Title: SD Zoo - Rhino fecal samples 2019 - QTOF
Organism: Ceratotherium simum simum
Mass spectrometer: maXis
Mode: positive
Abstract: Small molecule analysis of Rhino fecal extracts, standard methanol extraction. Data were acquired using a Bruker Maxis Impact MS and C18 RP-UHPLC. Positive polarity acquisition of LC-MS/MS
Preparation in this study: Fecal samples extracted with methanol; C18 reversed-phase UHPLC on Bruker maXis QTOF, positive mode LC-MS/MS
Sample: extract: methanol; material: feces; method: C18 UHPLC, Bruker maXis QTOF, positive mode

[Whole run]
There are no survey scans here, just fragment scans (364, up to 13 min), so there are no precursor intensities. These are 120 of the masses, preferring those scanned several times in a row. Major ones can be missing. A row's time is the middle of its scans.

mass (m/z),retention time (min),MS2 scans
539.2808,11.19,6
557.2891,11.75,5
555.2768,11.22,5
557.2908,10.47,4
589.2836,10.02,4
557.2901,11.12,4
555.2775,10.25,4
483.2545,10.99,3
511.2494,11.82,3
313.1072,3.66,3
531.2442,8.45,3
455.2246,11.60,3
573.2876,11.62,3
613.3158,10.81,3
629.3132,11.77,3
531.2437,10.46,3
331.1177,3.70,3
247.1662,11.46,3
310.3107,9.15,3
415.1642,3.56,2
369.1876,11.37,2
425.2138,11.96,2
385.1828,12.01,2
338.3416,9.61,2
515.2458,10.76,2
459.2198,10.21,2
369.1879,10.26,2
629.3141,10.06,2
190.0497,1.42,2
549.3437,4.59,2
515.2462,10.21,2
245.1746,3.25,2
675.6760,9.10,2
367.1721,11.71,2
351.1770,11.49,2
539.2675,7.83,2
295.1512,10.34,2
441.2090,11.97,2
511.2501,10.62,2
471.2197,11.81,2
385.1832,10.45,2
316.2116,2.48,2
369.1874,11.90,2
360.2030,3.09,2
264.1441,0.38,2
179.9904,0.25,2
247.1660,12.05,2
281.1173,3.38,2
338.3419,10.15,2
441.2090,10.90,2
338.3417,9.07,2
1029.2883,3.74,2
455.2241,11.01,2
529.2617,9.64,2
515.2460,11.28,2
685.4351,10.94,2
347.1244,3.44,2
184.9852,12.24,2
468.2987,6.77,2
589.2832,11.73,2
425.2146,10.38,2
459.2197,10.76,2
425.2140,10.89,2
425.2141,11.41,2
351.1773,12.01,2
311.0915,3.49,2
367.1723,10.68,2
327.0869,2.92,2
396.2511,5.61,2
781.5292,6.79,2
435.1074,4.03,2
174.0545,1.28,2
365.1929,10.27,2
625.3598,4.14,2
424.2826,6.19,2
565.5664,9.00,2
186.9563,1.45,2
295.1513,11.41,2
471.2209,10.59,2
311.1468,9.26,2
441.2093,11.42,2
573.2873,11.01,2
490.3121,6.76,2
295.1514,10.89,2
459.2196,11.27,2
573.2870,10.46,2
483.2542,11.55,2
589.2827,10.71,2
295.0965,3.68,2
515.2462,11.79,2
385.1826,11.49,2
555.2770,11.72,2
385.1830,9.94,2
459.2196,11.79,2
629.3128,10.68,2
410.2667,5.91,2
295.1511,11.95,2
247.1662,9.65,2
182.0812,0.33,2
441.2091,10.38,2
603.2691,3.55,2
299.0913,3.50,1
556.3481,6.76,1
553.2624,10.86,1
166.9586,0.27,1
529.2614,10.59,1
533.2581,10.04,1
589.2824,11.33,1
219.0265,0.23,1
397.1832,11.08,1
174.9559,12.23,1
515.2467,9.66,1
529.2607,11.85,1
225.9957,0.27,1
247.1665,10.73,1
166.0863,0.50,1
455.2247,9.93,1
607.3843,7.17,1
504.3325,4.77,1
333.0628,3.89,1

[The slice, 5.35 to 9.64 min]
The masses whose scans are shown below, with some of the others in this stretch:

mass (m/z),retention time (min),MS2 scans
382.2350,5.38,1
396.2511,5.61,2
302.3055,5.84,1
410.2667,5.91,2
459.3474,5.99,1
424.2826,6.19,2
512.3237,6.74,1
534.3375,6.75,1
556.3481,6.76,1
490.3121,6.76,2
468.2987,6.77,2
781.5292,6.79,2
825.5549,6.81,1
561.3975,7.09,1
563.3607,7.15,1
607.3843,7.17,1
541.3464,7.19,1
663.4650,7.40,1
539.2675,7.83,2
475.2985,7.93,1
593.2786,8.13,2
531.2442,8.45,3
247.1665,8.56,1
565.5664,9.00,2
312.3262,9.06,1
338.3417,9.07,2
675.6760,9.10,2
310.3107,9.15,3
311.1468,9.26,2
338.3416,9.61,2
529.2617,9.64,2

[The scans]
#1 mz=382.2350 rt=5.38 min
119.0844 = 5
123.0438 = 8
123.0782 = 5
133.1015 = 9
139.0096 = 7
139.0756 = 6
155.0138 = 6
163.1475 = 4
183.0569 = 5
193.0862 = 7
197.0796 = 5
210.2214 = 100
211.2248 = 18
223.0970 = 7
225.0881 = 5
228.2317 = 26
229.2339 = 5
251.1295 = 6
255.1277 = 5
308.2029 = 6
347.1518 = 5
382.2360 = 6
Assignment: Tentative composition C17H37NO6P+.
Peak assignments: m/z 382.2360 precursor | m/z 228.2317 C14H30NO+ | m/z 225.0881 C8H18O5P+ | m/z 210.2214 C14H28N+ | m/z 163.1475 C12H19+ | m/z 139.0756 C8H11O2+ | m/z 133.1015 C10H13+ | m/z 119.0844 C9H11+

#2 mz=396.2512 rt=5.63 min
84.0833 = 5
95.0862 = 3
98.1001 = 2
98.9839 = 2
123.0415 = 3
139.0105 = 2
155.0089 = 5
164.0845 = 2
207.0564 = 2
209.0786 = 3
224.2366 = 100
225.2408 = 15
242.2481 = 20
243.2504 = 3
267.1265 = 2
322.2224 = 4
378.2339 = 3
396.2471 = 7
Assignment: C18H39NO6P+; most likely C18H38NO6P as [M+H]+. No structure assigned.
Peak assignments: m/z 396.2471 precursor | m/z 242.2481 C15H32NO+ | m/z 224.2366 C15H30N+

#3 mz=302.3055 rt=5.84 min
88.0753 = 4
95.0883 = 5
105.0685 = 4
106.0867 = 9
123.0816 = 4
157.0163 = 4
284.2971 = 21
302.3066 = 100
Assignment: Composition C18H40NO2+; not identified further.

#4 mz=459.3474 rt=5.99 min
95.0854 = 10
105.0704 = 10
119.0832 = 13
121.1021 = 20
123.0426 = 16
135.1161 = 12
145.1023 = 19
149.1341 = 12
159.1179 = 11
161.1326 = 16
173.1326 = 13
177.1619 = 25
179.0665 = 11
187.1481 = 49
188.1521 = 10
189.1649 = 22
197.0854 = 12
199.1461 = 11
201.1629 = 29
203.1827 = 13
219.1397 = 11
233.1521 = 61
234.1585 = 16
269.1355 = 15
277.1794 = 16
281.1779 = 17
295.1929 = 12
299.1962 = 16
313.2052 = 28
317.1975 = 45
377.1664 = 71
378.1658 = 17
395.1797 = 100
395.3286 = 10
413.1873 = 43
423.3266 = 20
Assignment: Composition C29H47O4+; not identified further. This scan alone may not settle the call. Some main peaks are unassigned, so the spectrum may be mixed.

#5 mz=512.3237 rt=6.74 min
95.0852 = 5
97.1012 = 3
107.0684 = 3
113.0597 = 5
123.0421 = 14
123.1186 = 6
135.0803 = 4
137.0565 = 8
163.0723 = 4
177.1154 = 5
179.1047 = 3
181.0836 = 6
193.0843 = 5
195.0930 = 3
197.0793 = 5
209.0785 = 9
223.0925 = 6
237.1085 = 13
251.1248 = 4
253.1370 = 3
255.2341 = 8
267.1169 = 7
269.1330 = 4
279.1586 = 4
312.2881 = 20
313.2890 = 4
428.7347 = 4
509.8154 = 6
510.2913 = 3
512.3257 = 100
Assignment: Low-mass fragments fit 97.1012 C7H13+, 95.0852 C7H11+.

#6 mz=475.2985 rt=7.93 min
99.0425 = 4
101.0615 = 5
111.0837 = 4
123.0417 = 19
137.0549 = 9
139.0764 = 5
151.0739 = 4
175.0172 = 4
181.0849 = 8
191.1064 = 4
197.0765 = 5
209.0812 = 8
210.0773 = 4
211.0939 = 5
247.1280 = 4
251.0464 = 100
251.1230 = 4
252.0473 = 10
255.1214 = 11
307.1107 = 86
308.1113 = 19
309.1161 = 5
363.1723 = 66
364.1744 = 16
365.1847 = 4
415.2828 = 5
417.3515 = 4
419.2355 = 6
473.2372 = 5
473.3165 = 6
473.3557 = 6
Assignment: [M+H]+ of C28H43O4P; best candidate, uncertain: bis(2,4-ditert-butylphenyl) hydrogen phosphate, CC(C)(C)c1ccc(OP(=O)(O)Oc2ccc(C(C)(C)C)cc2C(C)(C)C)c(C(C)(C)C)c1. Likely class: Organic phosphoric acids and derivatives.
Ranked candidates for C28H43O4P [M+H]+: bis(2,4-ditert-butylphenyl) hydrogen phosphate, CC(C)(C)c1ccc(OP(=O)(O)Oc2ccc(C(C)(C)C)cc2C(C)(C)C)c(C(C)(C)C)c1 (0.68) | something else (0.32)
Peak assignments: m/z 419.2355 C24H36O4P+ (loss of C4H8) | m/z 363.1723 C20H28O4P+ | m/z 307.1107 C16H20O4P+ | m/z 251.0464 C12H12O4P+

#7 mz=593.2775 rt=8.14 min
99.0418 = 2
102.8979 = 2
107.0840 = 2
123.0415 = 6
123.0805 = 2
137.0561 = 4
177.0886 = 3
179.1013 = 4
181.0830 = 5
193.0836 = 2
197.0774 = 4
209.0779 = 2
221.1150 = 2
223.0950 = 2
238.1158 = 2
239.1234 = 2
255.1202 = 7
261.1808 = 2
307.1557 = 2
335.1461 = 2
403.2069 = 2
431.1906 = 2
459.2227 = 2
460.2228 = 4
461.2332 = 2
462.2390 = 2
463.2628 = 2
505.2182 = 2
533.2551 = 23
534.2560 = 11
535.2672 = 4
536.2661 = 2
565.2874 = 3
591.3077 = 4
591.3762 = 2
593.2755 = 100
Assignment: Tentative composition C32H42NaO9+. This scan alone may not settle the call.
Peak assignments: m/z 593.2755 precursor | m/z 335.1461 C16H24NaO6+ | m/z 307.1557 C17H23O5+ | m/z 261.1808 C15H26NaO2+ | m/z 239.1234 C11H20NaO4+ | m/z 221.1150 C11H18NaO3+ | m/z 177.0886 C9H14NaO2+ | m/z 123.0805 C8H11O+ | m/z 99.0418 C3H8NaO2+

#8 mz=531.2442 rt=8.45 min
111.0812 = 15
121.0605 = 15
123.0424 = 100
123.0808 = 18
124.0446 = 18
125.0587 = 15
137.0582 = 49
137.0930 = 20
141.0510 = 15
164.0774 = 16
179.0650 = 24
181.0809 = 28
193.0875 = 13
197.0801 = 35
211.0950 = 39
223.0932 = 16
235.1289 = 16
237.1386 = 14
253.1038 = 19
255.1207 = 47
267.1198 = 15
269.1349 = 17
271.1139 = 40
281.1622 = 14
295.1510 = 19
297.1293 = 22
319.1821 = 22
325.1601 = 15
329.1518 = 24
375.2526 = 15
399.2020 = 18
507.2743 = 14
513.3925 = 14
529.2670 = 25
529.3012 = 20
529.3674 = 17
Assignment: Tentative composition C25H39O12+. This scan alone may not settle the call. Some main peaks are unassigned, so the spectrum may be mixed.

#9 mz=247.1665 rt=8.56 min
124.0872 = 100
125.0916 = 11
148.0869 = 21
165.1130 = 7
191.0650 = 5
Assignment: Tentative composition C12H19N6+.
Peak assignments: m/z 165.1130 C8H13N4+ (loss of C4H6N2) | m/z 148.0869 C8H10N3+ (loss of C4H9N3) | m/z 124.0872 C6H10N3+

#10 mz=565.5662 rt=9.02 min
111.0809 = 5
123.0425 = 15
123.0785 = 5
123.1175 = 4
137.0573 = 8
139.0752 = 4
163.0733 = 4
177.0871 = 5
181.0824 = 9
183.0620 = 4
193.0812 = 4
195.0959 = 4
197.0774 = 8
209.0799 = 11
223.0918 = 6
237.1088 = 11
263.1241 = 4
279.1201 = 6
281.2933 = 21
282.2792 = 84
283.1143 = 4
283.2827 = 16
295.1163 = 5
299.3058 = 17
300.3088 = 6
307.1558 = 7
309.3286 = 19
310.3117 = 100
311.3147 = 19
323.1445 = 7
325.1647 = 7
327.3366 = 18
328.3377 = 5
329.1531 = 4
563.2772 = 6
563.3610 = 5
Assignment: C36H73N2O2+; most likely C36H72N2O2 as [M+H]+. No structure assigned. This scan alone may not settle the call.
Ranked candidates for C36H72N2O2 [M+H]+: N-[2-(hexadecanoylamino)ethyl]octadecanamide, CCCCCCCCCCCCCCCCCC(=O)NCCNC(=O)CCCCCCCCCCCCCCC (0.22) | N-[4-(hexadecanoylamino)butyl]hexadecanamide, CCCCCCCCCCCCCCCC(=O)NCCCCNC(=O)CCCCCCCCCCCCCCC (0.09) | something else (0.69)
Peak assignments: m/z 327.3366 C20H43N2O+ | m/z 310.3117 C20H40NO+ | m/z 309.3286 C20H41N2+ | m/z 299.3058 C18H39N2O+ | m/z 282.2792 C18H36NO+ | m/z 281.2933 C18H37N2+ | m/z 139.0752 C8H11O2+ | m/z 111.0809 C7H11O+

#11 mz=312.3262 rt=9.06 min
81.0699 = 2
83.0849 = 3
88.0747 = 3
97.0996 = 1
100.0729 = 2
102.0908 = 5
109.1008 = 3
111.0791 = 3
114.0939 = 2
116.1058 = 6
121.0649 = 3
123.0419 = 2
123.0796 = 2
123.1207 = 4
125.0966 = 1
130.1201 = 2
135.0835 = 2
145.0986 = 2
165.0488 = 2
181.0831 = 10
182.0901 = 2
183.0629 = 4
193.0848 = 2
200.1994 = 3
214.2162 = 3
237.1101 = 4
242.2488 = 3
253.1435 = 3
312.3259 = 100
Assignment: C20H42NO+; most likely C20H41NO as [M+H]+. No structure assigned.

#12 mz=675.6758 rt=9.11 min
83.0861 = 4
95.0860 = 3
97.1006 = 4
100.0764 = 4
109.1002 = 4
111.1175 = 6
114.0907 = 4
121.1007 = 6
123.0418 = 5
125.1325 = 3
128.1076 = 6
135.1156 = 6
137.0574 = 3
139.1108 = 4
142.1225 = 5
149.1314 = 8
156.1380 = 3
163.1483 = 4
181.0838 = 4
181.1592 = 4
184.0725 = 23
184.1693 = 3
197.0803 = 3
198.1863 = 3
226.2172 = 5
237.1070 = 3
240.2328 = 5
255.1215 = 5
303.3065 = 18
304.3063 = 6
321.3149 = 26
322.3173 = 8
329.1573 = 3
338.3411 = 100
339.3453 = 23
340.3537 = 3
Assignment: Tentative composition C44H87N2O2+.
Peak assignments: m/z 338.3411 C22H44NO+ | m/z 321.3149 C22H41O+ | m/z 303.3065 C22H39+ | m/z 240.2328 C15H30NO+ | m/z 226.2172 C14H28NO+ | m/z 163.1483 C12H19+ | m/z 149.1314 C11H17+ | m/z 142.1225 C8H16NO+ | m/z 139.1108 C9H15O+ | m/z 135.1156 C10H15+ | m/z 128.1076 C7H14NO+ | m/z 121.1007 C9H13+ | m/z 111.1175 C8H15+ | m/z 109.1002 C8H13+

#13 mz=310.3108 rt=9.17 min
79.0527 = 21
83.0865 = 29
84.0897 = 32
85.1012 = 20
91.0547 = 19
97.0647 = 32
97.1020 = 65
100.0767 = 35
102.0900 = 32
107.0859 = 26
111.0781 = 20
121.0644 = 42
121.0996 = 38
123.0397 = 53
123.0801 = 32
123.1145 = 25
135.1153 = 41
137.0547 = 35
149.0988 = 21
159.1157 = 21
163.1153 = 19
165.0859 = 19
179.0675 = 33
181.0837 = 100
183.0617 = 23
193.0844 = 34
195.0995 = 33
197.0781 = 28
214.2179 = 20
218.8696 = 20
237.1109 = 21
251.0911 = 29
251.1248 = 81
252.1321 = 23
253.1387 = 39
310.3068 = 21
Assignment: Tentative composition C20H40NO+. This scan alone may not settle the call. Some main peaks are unassigned, so the spectrum may be mixed.

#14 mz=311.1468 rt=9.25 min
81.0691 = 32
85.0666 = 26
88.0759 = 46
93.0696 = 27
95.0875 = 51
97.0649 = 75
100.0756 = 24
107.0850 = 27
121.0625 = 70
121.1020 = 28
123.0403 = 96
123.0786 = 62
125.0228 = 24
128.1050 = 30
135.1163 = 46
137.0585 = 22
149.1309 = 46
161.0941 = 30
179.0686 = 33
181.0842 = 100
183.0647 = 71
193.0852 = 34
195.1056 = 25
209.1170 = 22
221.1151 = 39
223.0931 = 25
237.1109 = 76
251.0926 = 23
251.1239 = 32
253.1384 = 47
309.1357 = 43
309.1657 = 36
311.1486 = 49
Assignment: Tentative composition C14H24NaO6+.
Peak assignments: m/z 311.1486 precursor | m/z 251.1239 C12H20NaO4+ (loss of C2H4O2) | m/z 221.1151 C11H18NaO3+ (loss of C3H6O3) | m/z 209.1170 C12H17O3+ | m/z 161.0941 C9H14NaO+ | m/z 135.1163 C10H15+ | m/z 125.0228 C6H5O3+ | m/z 123.0786 C6H12NaO+ | m/z 121.1020 C9H13+ | m/z 107.0850 C8H11+ | m/z 97.0649 C6H9O+ | m/z 93.0696 C7H9+ | m/z 81.0691 C6H9+

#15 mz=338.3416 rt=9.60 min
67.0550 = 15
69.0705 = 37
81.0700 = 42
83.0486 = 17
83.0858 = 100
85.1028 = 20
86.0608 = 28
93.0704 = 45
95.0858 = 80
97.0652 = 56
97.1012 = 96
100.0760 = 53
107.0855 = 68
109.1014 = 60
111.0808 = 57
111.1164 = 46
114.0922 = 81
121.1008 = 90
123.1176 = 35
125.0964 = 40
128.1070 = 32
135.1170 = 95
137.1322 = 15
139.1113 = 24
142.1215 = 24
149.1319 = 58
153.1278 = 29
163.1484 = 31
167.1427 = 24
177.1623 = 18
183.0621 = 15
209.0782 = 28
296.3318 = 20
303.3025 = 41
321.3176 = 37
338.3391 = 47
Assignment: C22H44NO+; most likely C22H43NO as [M+H]+. No structure assigned. Likely class: Fatty Acyls.
Peak assignments: m/z 338.3391 precursor | m/z 321.3176 C22H41O+ (loss of NH3) | m/z 303.3025 C22H39+ (loss of H2O + NH3) | m/z 296.3318 C20H42N+ (loss of C2H2O) | m/z 177.1623 C13H21+ | m/z 167.1427 C11H19O+ | m/z 163.1484 C12H19+ | m/z 153.1278 C10H17O+ | m/z 149.1319 C11H17+ | m/z 142.1215 C8H16NO+ | m/z 139.1113 C9H15O+ | m/z 137.1322 C10H17+ | m/z 135.1170 C10H15+ | m/z 128.1070 C7H14NO+ | m/z 125.0964 C8H13O+ | m/z 123.1176 C9H15+ | m/z 121.1008 C9H13+ | m/z 114.0922 C6H12NO+ | m/z 111.1164 C8H15+ | m/z 111.0808 C7H11O+ | m/z 109.1014 C8H13+ | m/z 107.0855 C8H11+ | m/z 100.0760 C5H10NO+ | m/z 97.1012 C7H13+ | m/z 97.0652 C6H9O+ | m/z 95.0858 C7H11+ | m/z 93.0704 C7H9+ | m/z 86.0608 C4H8NO+ | m/z 83.0858 C6H11+ | m/z 83.0486 C5H7O+ | m/z 81.0700 C6H9+ | m/z 69.0705 C5H9+ | m/z 67.0550 C5H7+

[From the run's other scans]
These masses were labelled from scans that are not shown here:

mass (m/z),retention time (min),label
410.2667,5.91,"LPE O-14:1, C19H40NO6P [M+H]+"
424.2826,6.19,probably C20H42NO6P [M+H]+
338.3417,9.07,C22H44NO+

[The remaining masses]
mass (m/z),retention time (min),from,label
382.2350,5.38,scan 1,tentatively C17H37NO6P+
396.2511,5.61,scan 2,probably C18H38NO6P [M+H]+
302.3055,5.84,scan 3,probably C18H40NO2+
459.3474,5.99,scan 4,probably C29H47O4+ (the spectrum may be mixed)
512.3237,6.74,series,"probably an ethoxylated polymer, one of a series 44.026 Da apart in neutral mass"
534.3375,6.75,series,"probably an ethoxylated polymer, one of a series 44.026 Da apart in neutral mass"
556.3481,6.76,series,"probably an ethoxylated polymer, one of a series 44.026 Da apart in neutral mass"
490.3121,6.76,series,"probably an ethoxylated polymer, one of a series 44.026 Da apart in neutral mass"
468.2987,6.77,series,"probably an ethoxylated polymer, one of a series 44.026 Da apart in neutral mass"
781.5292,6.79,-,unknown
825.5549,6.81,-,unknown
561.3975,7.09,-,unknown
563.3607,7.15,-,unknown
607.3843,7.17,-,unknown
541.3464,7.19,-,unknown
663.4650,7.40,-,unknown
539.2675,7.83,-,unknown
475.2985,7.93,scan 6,"tentatively bis(2,4-ditert-butylphenyl) hydrogen phosphate, C28H43O4P [M+H]+, usually a lab contaminant"
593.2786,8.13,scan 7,tentatively C32H42NaO9+
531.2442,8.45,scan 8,tentatively C25H39O12+ (the spectrum may be mixed)
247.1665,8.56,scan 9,tentatively C12H19N6+
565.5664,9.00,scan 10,probably C36H72N2O2 [M+H]+
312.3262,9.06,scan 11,probably C20H41NO [M+H]+
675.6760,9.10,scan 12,tentatively C44H87N2O2+
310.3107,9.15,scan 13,tentatively C20H40NO+ (the spectrum may be mixed)
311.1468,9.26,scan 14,tentatively C14H24NaO6+
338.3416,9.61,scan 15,probably C22H43NO [M+H]+
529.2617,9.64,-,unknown